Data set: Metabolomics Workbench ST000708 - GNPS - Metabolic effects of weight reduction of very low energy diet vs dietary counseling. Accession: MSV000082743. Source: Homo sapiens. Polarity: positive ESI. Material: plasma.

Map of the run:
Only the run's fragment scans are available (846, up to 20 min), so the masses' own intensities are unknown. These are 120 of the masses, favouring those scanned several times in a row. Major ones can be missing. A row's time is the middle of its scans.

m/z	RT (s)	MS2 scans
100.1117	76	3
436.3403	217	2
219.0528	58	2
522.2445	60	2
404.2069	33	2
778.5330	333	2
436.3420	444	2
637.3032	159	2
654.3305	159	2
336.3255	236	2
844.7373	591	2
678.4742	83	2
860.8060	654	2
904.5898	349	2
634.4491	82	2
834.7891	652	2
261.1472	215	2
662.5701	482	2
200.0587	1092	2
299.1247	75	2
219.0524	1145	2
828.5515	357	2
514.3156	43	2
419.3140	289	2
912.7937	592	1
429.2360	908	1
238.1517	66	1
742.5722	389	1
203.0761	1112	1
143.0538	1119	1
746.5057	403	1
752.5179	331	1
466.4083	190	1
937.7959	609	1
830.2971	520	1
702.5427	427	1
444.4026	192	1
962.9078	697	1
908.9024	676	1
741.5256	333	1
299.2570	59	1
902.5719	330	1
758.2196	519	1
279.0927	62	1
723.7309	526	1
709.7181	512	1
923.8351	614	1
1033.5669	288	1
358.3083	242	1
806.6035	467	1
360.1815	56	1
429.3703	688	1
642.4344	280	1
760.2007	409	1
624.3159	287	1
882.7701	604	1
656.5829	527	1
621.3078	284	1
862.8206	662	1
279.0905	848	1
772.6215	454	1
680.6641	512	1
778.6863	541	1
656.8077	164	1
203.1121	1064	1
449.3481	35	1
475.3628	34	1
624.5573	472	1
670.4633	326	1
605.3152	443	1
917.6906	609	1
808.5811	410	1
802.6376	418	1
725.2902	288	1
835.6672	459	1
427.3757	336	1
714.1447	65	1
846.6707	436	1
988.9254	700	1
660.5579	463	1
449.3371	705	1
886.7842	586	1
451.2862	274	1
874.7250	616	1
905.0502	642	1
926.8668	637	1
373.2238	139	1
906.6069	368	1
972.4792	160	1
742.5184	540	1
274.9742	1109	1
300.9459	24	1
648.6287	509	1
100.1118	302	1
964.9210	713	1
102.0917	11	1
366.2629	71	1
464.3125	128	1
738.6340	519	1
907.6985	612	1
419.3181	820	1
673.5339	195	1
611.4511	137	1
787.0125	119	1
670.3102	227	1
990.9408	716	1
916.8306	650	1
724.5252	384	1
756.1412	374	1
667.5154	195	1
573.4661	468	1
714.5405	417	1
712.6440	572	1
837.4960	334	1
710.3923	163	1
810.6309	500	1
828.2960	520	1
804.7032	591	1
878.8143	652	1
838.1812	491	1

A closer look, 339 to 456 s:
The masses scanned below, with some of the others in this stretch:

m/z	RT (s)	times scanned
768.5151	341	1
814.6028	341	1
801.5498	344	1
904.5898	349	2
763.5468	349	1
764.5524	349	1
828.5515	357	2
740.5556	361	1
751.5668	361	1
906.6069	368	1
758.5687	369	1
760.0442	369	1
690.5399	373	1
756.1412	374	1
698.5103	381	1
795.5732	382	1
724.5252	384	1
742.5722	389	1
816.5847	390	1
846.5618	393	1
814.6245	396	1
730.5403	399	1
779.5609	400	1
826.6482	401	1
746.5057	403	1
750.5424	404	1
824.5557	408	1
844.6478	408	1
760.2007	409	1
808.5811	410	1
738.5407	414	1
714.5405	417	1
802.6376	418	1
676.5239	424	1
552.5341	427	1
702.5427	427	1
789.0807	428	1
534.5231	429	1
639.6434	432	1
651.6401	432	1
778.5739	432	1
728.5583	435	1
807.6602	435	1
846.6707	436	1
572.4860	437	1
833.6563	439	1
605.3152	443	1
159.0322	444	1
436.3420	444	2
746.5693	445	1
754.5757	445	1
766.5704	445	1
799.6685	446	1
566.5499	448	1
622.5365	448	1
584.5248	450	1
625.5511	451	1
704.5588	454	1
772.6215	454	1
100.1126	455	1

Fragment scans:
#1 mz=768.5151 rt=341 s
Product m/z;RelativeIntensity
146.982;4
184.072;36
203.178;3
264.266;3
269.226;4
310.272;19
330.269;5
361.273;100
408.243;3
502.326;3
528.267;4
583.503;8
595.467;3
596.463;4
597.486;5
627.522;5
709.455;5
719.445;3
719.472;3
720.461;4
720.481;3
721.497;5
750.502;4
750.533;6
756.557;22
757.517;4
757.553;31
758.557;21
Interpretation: A weak lead: PS O-36:5, C42H74NO9P, [M+H]+. (p = 0.50).
Fragment ions:
184.072: C5H15NO4P+
310.272: C19H36NO2+
361.273: C23H37O3+
583.503: C39H67O3+
720.461: C40H67NO8P+

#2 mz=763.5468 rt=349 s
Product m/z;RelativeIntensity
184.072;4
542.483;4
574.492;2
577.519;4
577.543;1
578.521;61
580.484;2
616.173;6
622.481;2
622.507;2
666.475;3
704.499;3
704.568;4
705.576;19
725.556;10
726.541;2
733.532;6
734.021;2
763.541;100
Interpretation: Ion formula probably C41H80O10P+.

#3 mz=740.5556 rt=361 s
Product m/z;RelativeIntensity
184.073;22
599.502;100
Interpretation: Ion formula C42H79NO7P+; adduct and structure open. (p = 0.91).
Fragment ions:
184.073: C5H15NO4P+
599.502: C39H67O4+

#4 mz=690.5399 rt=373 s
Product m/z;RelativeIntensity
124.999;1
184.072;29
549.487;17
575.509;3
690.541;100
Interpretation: Level 3: PC O-30:1 | C38H76NO7P | [M+H]+. Only the total of carbons and double bonds is known.
Fragment ions:
184.072: C5H15NO4P+
549.487: C35H65O4+
690.541: C38H77NO7P+ precursor

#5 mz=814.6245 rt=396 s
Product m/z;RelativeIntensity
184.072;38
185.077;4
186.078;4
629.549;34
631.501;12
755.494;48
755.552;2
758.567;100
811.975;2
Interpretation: Ion formula probably C46H89NO8P+. (p = 0.65).
Fragment ions:
184.072: C5H15NO4P+
629.549: C41H73O4+
758.567: C42H81NO8P+ (C4H8 lost)

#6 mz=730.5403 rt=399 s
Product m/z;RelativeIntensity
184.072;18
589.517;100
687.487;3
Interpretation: Ion formula C40H77NO8P+; adduct and structure open. (p = 0.95).
Fragment ions:
184.072: C5H15NO4P+
589.517: C38H69O4+

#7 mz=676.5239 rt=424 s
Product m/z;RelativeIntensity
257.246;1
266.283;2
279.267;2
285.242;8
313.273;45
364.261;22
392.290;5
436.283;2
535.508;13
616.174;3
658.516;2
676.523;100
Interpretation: Level 3: C37H74NO7P | [M+H]+ | PE O-32:1 or isomer. Only the total of carbons and double bonds is known.
Fragment ions:
257.246: C16H33O2+
266.283: C18H36N+
285.242: C17H33O3+
313.273: C19H37O3+
392.290: C20H43NO4P+
676.523: C37H75NO7P+ precursor

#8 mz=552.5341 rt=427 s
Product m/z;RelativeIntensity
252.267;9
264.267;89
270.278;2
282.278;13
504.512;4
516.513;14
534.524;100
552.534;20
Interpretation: Lipid: Cer 18:1;O2/17:0 (C35H69NO3, [M+H]+).
Fragment ions:
252.267: C17H34N+
264.267: C18H34N+
282.278: C18H36NO+
516.513: C35H66NO+ (2 H2O lost)
534.524: C35H68NO2+ (H2O lost)
552.534: C35H70NO3+ precursor

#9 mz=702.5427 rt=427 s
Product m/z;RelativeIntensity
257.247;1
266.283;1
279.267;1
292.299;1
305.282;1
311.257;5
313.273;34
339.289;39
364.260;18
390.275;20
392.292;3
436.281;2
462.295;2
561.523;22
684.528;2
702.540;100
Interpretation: C39H77NO7P+; most likely C39H76NO7P as [M+H]+. No structure assigned. (p = 1.00).
Fragment ions:
311.257: C19H35O3+
313.273: C19H37O3+
339.289: C21H39O3+
364.260: C18H39NO4P+
390.275: C20H41NO4P+
392.292: C20H43NO4P+
436.281: C21H43NO6P+
462.295: C23H45NO6P+
561.523: C37H69O3+
684.528: C39H75NO6P+ (H2O lost)
702.540: C39H77NO7P+ precursor

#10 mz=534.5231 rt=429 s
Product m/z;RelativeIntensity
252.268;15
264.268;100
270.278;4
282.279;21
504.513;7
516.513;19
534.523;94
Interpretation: Appears at about the same time as scan 8, and the two masses fit one molecule, C35H69NO3, as [M+H]+ there and [M+H-H2O]+ here. So this ion is probably C35H68NO2+.
Fragment ions:
252.268: C17H34N+
264.268: C18H34N+
270.278: C17H36NO+
282.279: C18H36NO+
504.513: C34H66NO+ (CH2O lost)
516.513: C35H66NO+ (H2O lost)
534.523: C35H68NO2+ precursor

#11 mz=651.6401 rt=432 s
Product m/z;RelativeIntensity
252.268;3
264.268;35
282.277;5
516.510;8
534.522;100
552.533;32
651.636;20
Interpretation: [M+NH4]+ of Cer 41:2;O2, C41H79NO3. (p = 0.91).
Fragment ions:
264.268: C18H34N+
282.277: C18H36NO+
534.522: C35H68NO2+
552.533: C35H70NO3+ (C6H13N lost)
651.636: C41H83N2O3+ precursor

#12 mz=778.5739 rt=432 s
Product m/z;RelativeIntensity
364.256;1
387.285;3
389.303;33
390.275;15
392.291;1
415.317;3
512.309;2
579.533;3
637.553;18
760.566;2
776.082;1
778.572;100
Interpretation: C45H81NO7P+; most likely C45H80NO7P as [M+H]+. No structure assigned. (p = 0.99).
Fragment ions:
389.303: C25H41O3+
415.317: C27H43O3+
512.309: C27H47NO6P+
579.533: C37H71O4+
637.553: C43H73O3+
760.566: C45H79NO6P+ (H2O lost)
778.572: C45H81NO7P+ precursor

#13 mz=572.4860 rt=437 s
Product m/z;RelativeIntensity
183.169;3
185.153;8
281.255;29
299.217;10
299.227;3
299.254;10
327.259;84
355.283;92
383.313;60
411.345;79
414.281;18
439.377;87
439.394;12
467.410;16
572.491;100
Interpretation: triacylglycerol; TG 30:0; C33H62O6; [M+NH4]+.
Fragment ions:
185.153: C11H21O2+
355.283: C21H39O4+
383.313: C23H43O4+
411.345: C25H47O4+
439.377: C27H51O4+
439.394: C31H51O+
467.410: C29H55O4+
572.491: C33H66NO6+ precursor

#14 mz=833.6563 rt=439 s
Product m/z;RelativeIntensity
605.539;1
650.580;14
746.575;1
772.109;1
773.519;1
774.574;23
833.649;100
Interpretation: [M+Na]+ of SM 42:3;O2, C47H91N2O6P. (p = 0.97).
Fragment ions:
774.574: C44H82NNaO6P+ (C3H9N lost)
833.649: C47H91N2NaO6P+ precursor

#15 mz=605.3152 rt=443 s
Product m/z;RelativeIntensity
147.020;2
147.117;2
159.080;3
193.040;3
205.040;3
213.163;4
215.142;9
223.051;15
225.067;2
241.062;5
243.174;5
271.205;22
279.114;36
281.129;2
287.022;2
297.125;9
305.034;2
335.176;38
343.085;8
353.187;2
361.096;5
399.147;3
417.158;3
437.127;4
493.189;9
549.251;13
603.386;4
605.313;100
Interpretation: Formula C33H50O6P2, ion [M+H]+. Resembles Bis (2,4-di-tert-butylphenyl) pentaerythritol diphosphite (CC(C)(C)c1ccc(OP2OCC3(CO2)COP(Oc2ccc(C(C)(C)C)cc2C(C)(C)C)OC3)c(C(C)(C)C)c1) but not peak for peak; possibly an isomer.
Fragment ions:
159.080: C11H11O+
213.163: C16H21+
215.142: C15H19O+
223.051: C11H12O3P+
243.174: C17H23O+
271.205: C19H27O+
279.114: C15H20O3P+
335.176: C19H28O3P+
605.313: C33H51O6P2+ precursor

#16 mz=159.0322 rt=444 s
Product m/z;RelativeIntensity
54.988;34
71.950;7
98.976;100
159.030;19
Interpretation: Reads as inorganic or metal-containing ion. (p = 0.80)

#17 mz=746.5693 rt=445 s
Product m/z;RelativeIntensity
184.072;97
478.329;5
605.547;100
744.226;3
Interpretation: Ion formula C41H81NO8P+; adduct and structure open. (p = 0.99).
Fragment ions:
184.072: C5H15NO4P+
478.329: C24H49NO6P+
605.547: C39H73O4+

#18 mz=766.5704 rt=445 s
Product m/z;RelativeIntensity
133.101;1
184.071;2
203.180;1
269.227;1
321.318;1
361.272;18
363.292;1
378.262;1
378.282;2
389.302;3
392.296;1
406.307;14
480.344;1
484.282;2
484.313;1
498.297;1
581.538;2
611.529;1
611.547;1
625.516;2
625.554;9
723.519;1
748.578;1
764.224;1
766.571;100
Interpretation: Ion formula C44H81NO7P+; adduct and structure open. (p = 0.98).
Fragment ions:
361.272: C23H37O3+
389.302: C25H41O3+
392.296: C27H38NO+
480.344: C24H51NO6P+
484.282: C25H43NO6P+
498.297: C26H45NO6P+
611.547: C38H76O3P+
625.554: C42H73O3+
766.571: C44H81NO7P+ precursor

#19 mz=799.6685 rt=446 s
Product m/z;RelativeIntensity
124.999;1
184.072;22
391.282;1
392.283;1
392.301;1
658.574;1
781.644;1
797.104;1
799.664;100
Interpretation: Fragments are those of a sphingomyelin. Mass fits SM 41:2;O2, C46H91N2O6P, as [M+H]+. Only the total of carbons and double bonds is known.
Fragment ions:
184.072: C5H15NO4P+
799.664: C46H92N2O6P+ precursor

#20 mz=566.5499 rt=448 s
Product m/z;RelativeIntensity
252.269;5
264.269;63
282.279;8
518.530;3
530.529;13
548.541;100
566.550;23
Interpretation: The fragments point to ceramide: Cer 18:1;O2/18:0, C36H71NO3, [M+H]+.
Fragment ions:
252.269: C17H34N+
282.279: C18H36NO+
530.529: C36H68NO+ (2 H2O lost)
548.541: C36H70NO2+ (H2O lost)
566.550: C36H72NO3+ precursor

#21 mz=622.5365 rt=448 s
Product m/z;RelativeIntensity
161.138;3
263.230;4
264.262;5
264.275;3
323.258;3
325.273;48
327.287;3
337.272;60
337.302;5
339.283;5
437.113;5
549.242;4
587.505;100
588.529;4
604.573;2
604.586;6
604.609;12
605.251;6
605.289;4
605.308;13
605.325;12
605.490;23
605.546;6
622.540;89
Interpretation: Lipid: DG 17:1_18:2 (C38H68O5, [M+NH4]+). Double-bond positions are not determined.
Fragment ions:
325.273: C20H37O3+
337.272: C21H37O3+
587.505: C38H67O4+ (H2O + NH3 lost)
622.540: C38H72NO5+ precursor

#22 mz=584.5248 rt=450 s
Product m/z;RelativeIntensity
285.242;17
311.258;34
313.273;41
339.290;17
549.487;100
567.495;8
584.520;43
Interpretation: [M+NH4]+ of DG 32:1, C35H66O5 (rule-based lipid annotation). Sum composition; the individual chains are not resolved.
Fragment ions:
285.242: C17H33O3+
311.258: C19H35O3+
313.273: C19H37O3+
339.290: C21H39O3+
549.487: C35H65O4+ (H2O + NH3 lost)
567.495: C35H67O5+ (NH3 lost)
584.520: C35H70NO5+ precursor

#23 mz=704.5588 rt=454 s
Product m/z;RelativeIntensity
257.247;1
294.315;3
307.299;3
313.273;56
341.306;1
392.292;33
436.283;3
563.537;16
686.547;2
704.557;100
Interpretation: C39H79NO7P+; most likely C39H78NO7P as [M+H]+. No structure assigned. (p = 1.00). Likely class: Glycerophospholipids.
Fragment ions:
294.315: C20H40N+
307.299: C21H39O+
313.273: C19H37O3+
392.292: C20H43NO4P+
436.283: C21H43NO6P+
563.537: C37H71O3+
704.557: C39H79NO7P+ precursor

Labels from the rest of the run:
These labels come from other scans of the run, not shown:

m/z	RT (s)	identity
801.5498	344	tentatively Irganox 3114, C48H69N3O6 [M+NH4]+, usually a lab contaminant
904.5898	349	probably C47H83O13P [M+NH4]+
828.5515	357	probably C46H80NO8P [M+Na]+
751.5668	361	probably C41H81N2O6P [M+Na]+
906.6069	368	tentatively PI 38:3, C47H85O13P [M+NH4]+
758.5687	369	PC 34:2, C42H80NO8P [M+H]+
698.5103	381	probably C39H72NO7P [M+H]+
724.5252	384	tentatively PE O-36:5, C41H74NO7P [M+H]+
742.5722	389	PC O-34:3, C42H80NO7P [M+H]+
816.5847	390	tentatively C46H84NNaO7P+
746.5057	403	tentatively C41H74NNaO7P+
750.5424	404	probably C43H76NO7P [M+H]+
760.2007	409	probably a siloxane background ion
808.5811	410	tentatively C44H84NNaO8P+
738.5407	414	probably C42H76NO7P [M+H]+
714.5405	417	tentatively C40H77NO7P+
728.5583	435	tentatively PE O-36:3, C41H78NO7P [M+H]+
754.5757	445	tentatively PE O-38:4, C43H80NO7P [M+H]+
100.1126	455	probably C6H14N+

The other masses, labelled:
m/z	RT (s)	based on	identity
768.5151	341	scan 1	tentatively PS O-36:5, C42H74NO9P [M+H]+
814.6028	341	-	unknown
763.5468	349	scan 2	tentatively C41H80O10P+
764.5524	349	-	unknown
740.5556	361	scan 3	C42H79NO7P+
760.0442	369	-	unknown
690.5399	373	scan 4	PC O-30:1, C38H76NO7P [M+H]+
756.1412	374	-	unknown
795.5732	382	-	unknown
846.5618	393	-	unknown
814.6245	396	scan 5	tentatively C46H89NO8P+
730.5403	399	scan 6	C40H77NO8P+
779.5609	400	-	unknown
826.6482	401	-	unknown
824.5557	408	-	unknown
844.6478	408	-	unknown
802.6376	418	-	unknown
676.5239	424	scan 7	tentatively PE O-32:1 or an isomer, C37H74NO7P [M+H]+
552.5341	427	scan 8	Cer 18:1;O2/17:0, C35H69NO3 [M+H]+
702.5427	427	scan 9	probably C39H76NO7P [M+H]+
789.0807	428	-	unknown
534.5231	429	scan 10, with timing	probably [M+H-H2O]+ of the molecule that gives 552.5341 (Cer 18:1;O2/17:0)
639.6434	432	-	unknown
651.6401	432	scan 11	Cer 41:2;O2, C41H79NO3 [M+NH4]+
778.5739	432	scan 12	probably C45H80NO7P [M+H]+
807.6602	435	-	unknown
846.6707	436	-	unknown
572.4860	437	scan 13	TG 30:0, C33H62O6 [M+NH4]+
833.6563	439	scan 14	SM 42:3;O2, C47H91N2O6P [M+Na]+
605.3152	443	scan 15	tentatively Bis (2,4-di-tert-butylphenyl) pentaerythritol diphosphite or an isomer, C33H50O6P2 [M+H]+, usually a lab contaminant
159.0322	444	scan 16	probably an inorganic or metal-containing ion
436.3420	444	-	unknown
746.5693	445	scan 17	C41H81NO8P+
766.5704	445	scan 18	C44H81NO7P+
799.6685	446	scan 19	SM 41:2;O2, C46H91N2O6P [M+H]+
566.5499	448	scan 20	Cer 18:1;O2/18:0, C36H71NO3 [M+H]+
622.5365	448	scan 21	DG 17:1_18:2, C38H68O5 [M+NH4]+
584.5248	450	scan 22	DG 32:1, C35H66O5 [M+NH4]+
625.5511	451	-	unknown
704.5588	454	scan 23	probably C39H78NO7P [M+H]+
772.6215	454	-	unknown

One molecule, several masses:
- At 427 s, 2 masses probably come from one molecule, Cer 18:1;O2/17:0 (C35H69NO3): 552.5341 [M+H]+ and 534.5231 [M+H-H2O]+.